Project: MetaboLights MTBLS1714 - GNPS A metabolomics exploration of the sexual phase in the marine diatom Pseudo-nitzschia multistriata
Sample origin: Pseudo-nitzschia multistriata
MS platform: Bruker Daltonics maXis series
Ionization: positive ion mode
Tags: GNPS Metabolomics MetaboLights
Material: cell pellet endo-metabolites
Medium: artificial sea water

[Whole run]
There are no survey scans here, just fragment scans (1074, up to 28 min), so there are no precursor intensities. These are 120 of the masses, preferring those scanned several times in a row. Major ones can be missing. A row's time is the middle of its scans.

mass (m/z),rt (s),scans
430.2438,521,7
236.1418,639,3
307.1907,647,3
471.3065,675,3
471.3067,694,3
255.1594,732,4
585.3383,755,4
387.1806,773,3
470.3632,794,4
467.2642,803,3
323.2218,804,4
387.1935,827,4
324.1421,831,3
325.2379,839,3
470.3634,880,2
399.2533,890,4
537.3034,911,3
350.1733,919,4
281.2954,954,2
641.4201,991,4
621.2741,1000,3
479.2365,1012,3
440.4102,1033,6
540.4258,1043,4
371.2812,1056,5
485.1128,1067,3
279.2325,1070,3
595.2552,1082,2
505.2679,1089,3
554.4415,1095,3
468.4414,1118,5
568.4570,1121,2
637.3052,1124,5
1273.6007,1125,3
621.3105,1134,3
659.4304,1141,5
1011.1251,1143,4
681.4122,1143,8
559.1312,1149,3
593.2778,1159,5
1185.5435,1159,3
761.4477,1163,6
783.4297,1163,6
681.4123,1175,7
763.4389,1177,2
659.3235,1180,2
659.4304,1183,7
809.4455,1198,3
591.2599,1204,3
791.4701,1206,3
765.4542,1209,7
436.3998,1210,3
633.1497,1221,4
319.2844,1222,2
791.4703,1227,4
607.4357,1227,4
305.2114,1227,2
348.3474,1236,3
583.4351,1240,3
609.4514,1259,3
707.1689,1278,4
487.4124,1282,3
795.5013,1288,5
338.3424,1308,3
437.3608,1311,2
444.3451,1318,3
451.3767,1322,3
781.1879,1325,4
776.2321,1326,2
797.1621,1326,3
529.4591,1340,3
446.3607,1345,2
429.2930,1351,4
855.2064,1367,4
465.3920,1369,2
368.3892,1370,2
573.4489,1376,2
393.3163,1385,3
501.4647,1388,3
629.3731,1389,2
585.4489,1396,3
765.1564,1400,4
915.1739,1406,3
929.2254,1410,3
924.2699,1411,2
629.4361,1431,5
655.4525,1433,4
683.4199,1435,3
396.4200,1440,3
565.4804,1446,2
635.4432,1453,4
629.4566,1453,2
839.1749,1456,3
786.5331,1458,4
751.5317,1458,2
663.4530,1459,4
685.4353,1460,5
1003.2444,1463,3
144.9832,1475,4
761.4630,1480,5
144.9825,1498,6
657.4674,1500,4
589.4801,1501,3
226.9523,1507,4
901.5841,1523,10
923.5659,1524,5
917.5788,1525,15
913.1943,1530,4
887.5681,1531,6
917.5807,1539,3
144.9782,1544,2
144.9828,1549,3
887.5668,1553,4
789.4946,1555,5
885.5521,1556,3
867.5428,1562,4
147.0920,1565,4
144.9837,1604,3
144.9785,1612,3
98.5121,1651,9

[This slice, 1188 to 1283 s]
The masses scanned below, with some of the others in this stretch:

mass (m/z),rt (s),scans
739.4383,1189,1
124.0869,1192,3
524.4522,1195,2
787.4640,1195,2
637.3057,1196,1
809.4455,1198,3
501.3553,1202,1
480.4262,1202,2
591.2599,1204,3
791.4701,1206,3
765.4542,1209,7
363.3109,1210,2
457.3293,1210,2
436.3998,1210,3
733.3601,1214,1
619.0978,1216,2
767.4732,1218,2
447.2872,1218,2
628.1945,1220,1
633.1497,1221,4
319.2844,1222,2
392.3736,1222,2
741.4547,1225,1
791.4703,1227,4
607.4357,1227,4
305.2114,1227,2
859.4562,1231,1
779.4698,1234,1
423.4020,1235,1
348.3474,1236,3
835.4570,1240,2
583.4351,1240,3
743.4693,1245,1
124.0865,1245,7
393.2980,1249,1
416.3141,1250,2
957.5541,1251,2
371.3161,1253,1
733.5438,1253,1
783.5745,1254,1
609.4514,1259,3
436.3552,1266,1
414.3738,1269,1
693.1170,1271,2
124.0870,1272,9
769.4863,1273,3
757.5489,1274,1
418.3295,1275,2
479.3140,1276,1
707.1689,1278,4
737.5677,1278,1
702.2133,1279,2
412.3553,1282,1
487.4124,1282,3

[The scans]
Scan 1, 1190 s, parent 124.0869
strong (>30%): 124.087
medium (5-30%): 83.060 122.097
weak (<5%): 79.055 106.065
Tentative composition C6H10N3+.

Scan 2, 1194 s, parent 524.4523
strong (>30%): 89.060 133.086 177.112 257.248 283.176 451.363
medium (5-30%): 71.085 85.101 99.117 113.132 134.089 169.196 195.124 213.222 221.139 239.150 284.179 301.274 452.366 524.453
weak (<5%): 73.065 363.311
Ion C28H62NO7+, likely [M+NH4]+ of C28H58O7; structure open. (p = 0.96). Class: Organooxygen compounds.
Assigned peaks: 71.085 = C5H11+ | 73.065 = C4H9O+ | 85.101 = C6H13+ | 99.117 = C7H15+ | 113.132 = C8H17+ | 169.196 = C12H25+ | 213.222 = C14H29O+ | 239.150 = C10H23O6+ | 257.248 = C16H33O2+ | 283.176 = C12H27O7+ | 363.311 = C20H43O5+ | 451.363 = C24H51O7+ | 524.453 = C28H62NO7+ precursor
Candidates for C28H58O7 [M+NH4]+, with the chance of each: 0.12 CCCCCCCCCCCCOCCOCCOCCOCCOCCOCCOC(C)(C)C (in silico) | 0.88 not listed

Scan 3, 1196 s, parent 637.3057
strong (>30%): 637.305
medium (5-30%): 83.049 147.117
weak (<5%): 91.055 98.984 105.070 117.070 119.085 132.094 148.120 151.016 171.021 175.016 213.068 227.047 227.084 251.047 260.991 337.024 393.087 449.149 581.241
Precursor loses C4H8 to 581.241. Low-mass fragments fit 147.117 C11H15+, 119.085 C9H11+, 117.070 C9H9+, 105.070 C8H9+, 91.055 C7H7+, 83.049 C5H7O+. Tentative formulas, best first: C33H51O8P2+, score 0.11. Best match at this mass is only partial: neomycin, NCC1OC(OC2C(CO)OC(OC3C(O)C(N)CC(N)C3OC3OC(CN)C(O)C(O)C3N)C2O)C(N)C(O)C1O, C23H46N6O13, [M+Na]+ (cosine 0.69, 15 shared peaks).

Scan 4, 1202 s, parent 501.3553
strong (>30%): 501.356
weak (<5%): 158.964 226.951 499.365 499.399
Ion formula C26H54KO6+; adduct and structure open. This ion alone may not settle the call.

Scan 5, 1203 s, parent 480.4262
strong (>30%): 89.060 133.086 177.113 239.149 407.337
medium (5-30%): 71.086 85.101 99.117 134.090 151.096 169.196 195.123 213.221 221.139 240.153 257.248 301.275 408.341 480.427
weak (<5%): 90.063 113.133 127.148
[M+NH4]+ of C26H54O6; a weak lead is CCCCCCCCCCCCOCCOCCOCCOCCOCCOCCCC or something close to it. (p = 0.51). Class: Organooxygen compounds.
Assigned peaks: 71.086 = C5H11+ | 85.101 = C6H13+ | 99.117 = C7H15+ | 113.133 = C8H17+ | 127.148 = C9H19+ | 151.096 = C6H15O4+ | 169.196 = C12H25+ | 195.123 = C8H19O5+ | 213.221 = C14H29O+ | 239.149 = C10H23O6+ | 257.248 = C16H33O2+ | 407.337 = C22H47O6+ | 480.427 = C26H58NO6+ precursor

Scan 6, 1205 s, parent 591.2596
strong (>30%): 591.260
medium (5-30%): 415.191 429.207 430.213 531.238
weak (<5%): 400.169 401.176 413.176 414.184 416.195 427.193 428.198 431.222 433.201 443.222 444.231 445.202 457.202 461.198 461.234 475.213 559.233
Tentative composition C35H35N4O5+. (p = 0.69). Class: Tetrapyrroles and derivatives.
Assigned peaks: 428.198 = C26H26N3O3+ | 429.207 = C29H25N4+ | 430.213 = C26H28N3O3+ | 461.198 = C29H25N4O2+ | 475.213 = C30H27N4O2+ | 531.238 = C33H31N4O3+ | 559.233 = C34H31N4O4+ | 591.260 = C35H35N4O5+ precursor
Candidates for C35H34N4O5 [M+H]+, with the chance of each: 0.22 C=CC1=C(C)c2cc3[nH]c(cc4nc(cc5[nH]c(cc1n2)c(C)c5C(=O)CC(=O)OC)C(CCC(=O)O)=C4C)c(C)c3C=C | 0.03 C=Cc1c(C)c2cc3nc(c4c5nc(cc6[nH]c(cc1[nH]2)c(C)c6CC)C(C)=C5C(=O)OC(=O)C4)C1(CC1CC(=O)O)C3C | 0.75 not listed

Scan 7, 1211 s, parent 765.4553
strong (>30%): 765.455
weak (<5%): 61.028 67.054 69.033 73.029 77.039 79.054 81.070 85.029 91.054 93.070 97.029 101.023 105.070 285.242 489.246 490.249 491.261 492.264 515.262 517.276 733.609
Low-mass fragments fit 105.070 C8H9+, 101.023 C4H5O3+, 97.029 C5H5O2+, 93.070 C7H9+, 91.054 C7H7+, 85.029 C4H5O2+, 81.070 C6H9+, 79.054 C6H7+, 77.039 C6H5+, 73.029 C3H5O2+, 67.054 C5H7+, 61.028 C2H5O2+. Possible markers: 91.054 (benzyl or tropylium). No formula scored well. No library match.

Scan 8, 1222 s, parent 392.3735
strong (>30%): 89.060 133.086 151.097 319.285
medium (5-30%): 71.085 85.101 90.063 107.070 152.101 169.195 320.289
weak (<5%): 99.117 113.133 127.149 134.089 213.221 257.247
[M+NH4]+ of C22H46O4; a weak lead is 1-[2-[2-(2-hexoxyethoxy)ethoxy]ethoxy]decane, CCCCCCCCCCOCCOCCOCCOCCCCCC or something close to it. (p = 0.51). Class: Organooxygen compounds.
Assigned peaks: 71.085 = C5H11+ | 85.101 = C6H13+ | 99.117 = C7H15+ | 107.070 = C4H11O3+ | 151.097 = C6H15O4+ | 169.195 = C12H25+ | 319.285 = C18H39O4+

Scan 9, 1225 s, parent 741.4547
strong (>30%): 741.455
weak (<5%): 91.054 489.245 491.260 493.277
Tentative composition C41H66NaO10+. (p = 0.57).
Assigned peaks: 91.054 = C7H7+ | 489.245 = C25H38NaO8+ | 491.260 = C25H40NaO8+ | 493.277 = C25H42NaO8+ | 741.455 = C41H66NaO10+ precursor

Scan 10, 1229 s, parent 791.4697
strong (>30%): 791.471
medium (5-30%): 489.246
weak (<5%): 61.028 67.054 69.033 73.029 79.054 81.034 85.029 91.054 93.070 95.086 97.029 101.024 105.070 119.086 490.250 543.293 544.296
Low-mass fragments fit 119.086 C9H11+, 105.070 C8H9+, 101.024 C4H5O3+, 97.029 C5H5O2+, 95.086 C7H11+, 93.070 C7H9+, 91.054 C7H7+, 85.029 C4H5O2+, 81.034 C5H5O+, 79.054 C6H7+, 73.029 C3H5O2+, 67.054 C5H7+, 61.028 C2H5O2+. Possible markers: 91.054 (benzyl or tropylium). No formula scored well. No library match.

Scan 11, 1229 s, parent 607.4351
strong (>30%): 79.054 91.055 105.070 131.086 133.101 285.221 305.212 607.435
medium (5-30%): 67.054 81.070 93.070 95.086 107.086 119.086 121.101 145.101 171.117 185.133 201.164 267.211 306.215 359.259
Tentative composition C39H59O5+.
Assigned peaks: 67.054 = C5H7+ | 79.054 = C6H7+ | 81.070 = C6H9+ | 91.055 = C7H7+ | 93.070 = C7H9+ | 95.086 = C7H11+ | 105.070 = C8H9+ | 107.086 = C8H11+ | 119.086 = C9H11+ | 121.101 = C9H13+ | 131.086 = C10H11+ | 133.101 = C10H13+ | 145.101 = C11H13+ | 171.117 = C13H15+ | 185.133 = C14H17+ | 201.164 = C15H21+ | 267.211 = C20H27+ | 285.221 = C20H29O+ | 305.212 = C19H29O3+ | 359.259 = C23H35O3+ | 607.435 = C39H59O5+ precursor

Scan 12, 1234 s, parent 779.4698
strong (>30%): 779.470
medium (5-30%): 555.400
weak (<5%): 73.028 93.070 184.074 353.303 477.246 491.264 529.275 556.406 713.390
Low-mass fragments fit 93.070 C7H9+, 73.028 C3H5O2+. No formula scored well. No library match.

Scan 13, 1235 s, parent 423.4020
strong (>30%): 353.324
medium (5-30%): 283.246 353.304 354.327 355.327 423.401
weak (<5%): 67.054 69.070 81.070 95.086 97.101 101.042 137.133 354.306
Tentative formulas, best first: C28H55S+, score 0.44. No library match.

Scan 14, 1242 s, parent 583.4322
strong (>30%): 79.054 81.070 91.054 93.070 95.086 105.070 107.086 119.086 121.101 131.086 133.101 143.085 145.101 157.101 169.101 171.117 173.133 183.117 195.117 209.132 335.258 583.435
Low-mass fragments fit 173.133 C13H17+, 171.117 C13H15+, 169.101 C13H13+, 157.101 C12H13+, 145.101 C11H13+, 143.085 C11H11+, 133.101 C10H13+, 131.086 C10H11+, 121.101 C9H13+, 119.086 C9H11+, 107.086 C8H11+, 105.070 C8H9+, 95.086 C7H11+, 93.070 C7H9+, 91.054 C7H7+, 81.070 C6H9+, 79.054 C6H7+. Possible markers: 91.054 (benzyl or tropylium). No formula scored well. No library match.

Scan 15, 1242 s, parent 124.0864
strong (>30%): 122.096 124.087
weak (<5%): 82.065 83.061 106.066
Ion formula C6H10N3+; adduct and structure open. This scan alone may not settle the call.

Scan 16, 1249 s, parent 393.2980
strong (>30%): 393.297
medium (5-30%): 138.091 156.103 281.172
Ion formula C22H42NaO4+; adduct and structure open. This scan alone may not settle the call.

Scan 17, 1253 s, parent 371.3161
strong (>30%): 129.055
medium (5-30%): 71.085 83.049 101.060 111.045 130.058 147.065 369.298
[M+H]+ of Di(2-ethylhexyl) adipate (C22H42O4); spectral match. CCCCC(CC)COC(=O)CCCCC(=O)OCC(CC)CCCC.
Assigned peaks: 71.085 = C5H11+ | 83.049 = C5H7O+ | 101.060 = C5H9O2+ | 111.045 = C6H7O2+ | 129.055 = C6H9O3+ | 147.065 = C6H11O4+

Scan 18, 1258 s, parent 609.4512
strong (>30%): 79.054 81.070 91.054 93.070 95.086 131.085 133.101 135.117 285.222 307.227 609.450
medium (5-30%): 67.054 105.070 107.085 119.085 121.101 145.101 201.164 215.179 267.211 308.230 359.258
Tentative composition C39H61O5+.
Assigned peaks: 67.054 = C5H7+ | 79.054 = C6H7+ | 81.070 = C6H9+ | 91.054 = C7H7+ | 93.070 = C7H9+ | 95.086 = C7H11+ | 105.070 = C8H9+ | 107.085 = C8H11+ | 119.085 = C9H11+ | 121.101 = C9H13+ | 131.085 = C10H11+ | 133.101 = C10H13+ | 135.117 = C10H15+ | 145.101 = C11H13+ | 201.164 = C15H21+ | 215.179 = C16H23+ | 267.211 = C20H27+ | 285.222 = C20H29O+ | 307.227 = C19H31O3+ | 359.258 = C23H35O3+ | 609.450 = C39H61O5+ precursor

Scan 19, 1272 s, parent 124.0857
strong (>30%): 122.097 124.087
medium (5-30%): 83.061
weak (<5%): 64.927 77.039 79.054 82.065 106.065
Low-mass fragments fit 83.061 C4H7N2+, 82.065 C5H8N+, 79.054 C6H7+, 77.039 C6H5+. No formula scored well. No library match.

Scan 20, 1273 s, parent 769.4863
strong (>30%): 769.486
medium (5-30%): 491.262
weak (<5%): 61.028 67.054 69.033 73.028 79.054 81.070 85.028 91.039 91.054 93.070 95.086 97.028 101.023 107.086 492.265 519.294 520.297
Low-mass fragments fit 107.086 C8H11+, 101.023 C4H5O3+, 95.086 C7H11+, 93.070 C7H9+, 91.054 C7H7+, 91.039 C3H7O3+, 85.028 C4H5O2+, 81.070 C6H9+, 79.054 C6H7+, 73.028 C3H5O2+, 67.054 C5H7+, 61.028 C2H5O2+. Possible markers: 91.054 (benzyl or tropylium). No formula scored well. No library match.

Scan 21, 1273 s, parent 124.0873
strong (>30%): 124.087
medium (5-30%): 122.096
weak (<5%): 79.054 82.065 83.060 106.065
Tentative composition C6H10N3+.

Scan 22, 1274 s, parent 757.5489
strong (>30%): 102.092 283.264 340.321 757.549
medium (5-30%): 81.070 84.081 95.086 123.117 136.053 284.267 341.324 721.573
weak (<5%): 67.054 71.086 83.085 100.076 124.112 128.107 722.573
Low-mass fragments fit 123.117 C9H15+, 102.092 C5H12NO+, 95.086 C7H11+, 84.081 C5H10N+, 81.070 C6H9+. No formula scored well. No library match.

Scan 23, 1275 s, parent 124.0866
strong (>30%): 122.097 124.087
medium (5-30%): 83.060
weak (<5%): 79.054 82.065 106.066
Ion C6H10N3+, likely [M+H]+ of C6H9N3; structure open.

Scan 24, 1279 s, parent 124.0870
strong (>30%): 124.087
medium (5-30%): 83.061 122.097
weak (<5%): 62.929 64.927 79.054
Tentative composition C6H10N3+.

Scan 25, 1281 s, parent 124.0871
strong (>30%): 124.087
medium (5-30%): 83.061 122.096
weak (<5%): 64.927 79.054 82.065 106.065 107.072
Tentative composition C6H10N3+.

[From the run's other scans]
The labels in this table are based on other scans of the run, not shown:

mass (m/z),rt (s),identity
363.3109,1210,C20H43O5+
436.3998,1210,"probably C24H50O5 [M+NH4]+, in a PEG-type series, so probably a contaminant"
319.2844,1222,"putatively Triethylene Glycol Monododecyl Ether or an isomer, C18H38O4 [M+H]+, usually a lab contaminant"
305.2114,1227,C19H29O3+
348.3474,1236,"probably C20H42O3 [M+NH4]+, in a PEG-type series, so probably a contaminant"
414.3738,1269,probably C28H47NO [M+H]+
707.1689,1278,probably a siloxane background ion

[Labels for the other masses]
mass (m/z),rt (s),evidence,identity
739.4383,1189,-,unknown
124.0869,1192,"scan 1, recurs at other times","tentatively C6H10N3+ (perhaps background, or a peak's tail)"
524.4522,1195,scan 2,"probably C28H58O7 [M+NH4]+, in a PEG-type series, so probably a contaminant"
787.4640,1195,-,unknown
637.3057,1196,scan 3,unknown
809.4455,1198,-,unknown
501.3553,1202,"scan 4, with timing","probably [M+K]+ of the molecule that gives 480.4262 (tentatively CCCCCCCCCCCCOCCOCCOCCOCCOCCOCCCC or an isomer), usually a lab contaminant"
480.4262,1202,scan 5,"tentatively CCCCCCCCCCCCOCCOCCOCCOCCOCCOCCCC or an isomer, C26H54O6 [M+NH4]+, usually a lab contaminant"
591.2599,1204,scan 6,tentatively C35H35N4O5+
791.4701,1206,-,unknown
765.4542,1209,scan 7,unknown
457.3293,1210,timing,"probably [M+K]+ of the molecule that gives 436.3998 (C24H50O5), in a PEG-type series, so probably a contaminant"
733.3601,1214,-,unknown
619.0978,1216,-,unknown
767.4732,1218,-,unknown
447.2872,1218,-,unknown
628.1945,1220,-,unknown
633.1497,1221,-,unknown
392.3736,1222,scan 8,"tentatively 1-[2-[2-(2-hexoxyethoxy)ethoxy]ethoxy]decane or an isomer, C22H46O4 [M+NH4]+, usually a lab contaminant"
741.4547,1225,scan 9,tentatively C41H66NaO10+
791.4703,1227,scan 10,unknown
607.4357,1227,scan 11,tentatively C39H59O5+
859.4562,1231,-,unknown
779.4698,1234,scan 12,unknown
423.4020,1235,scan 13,unknown
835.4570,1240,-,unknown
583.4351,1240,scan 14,unknown
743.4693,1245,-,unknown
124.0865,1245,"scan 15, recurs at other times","probably C6H10N3+ (perhaps background, or a peak's tail)"
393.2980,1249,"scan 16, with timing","probably [M+Na]+ of the molecule that gives 371.3161 (putatively Di(2-ethylhexyl) adipate), usually a lab contaminant"
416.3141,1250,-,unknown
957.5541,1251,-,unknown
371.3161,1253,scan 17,"putatively Di(2-ethylhexyl) adipate, C22H42O4 [M+H]+, usually a lab contaminant"
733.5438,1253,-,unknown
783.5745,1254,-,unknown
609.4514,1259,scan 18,tentatively C39H61O5+
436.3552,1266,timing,probably [M+Na]+ of the molecule that gives 414.3738 (C28H47NO)
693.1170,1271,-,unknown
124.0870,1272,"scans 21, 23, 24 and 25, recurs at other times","probably C6H9N3 [M+H]+ (perhaps background, or a peak's tail)"
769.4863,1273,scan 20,unknown
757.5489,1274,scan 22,unknown
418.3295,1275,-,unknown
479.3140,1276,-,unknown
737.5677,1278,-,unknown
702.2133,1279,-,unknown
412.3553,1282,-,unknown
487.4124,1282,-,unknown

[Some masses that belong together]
- At 1202 s, 2 masses probably come from one molecule, tentatively CCCCCCCCCCCCOCCOCCOCCOCCOCCOCCCC or an isomer (C26H54O6), usually a lab contaminant: 480.4262 [M+NH4]+ and 501.3553 [M+K]+.
- At 1210 s, 2 masses probably come from one molecule, C24H50O5, in a PEG-type series, so probably a contaminant: 436.3998 [M+NH4]+ and 457.3293 [M+K]+.
- At 1253 s, 2 masses probably come from one molecule, putatively Di(2-ethylhexyl) adipate (C22H42O4), usually a lab contaminant: 371.3161 [M+H]+ and 393.2980 [M+Na]+.
- At 1269 s, 2 masses probably come from one molecule, C28H47NO: 414.3738 [M+H]+ and 436.3552 [M+Na]+.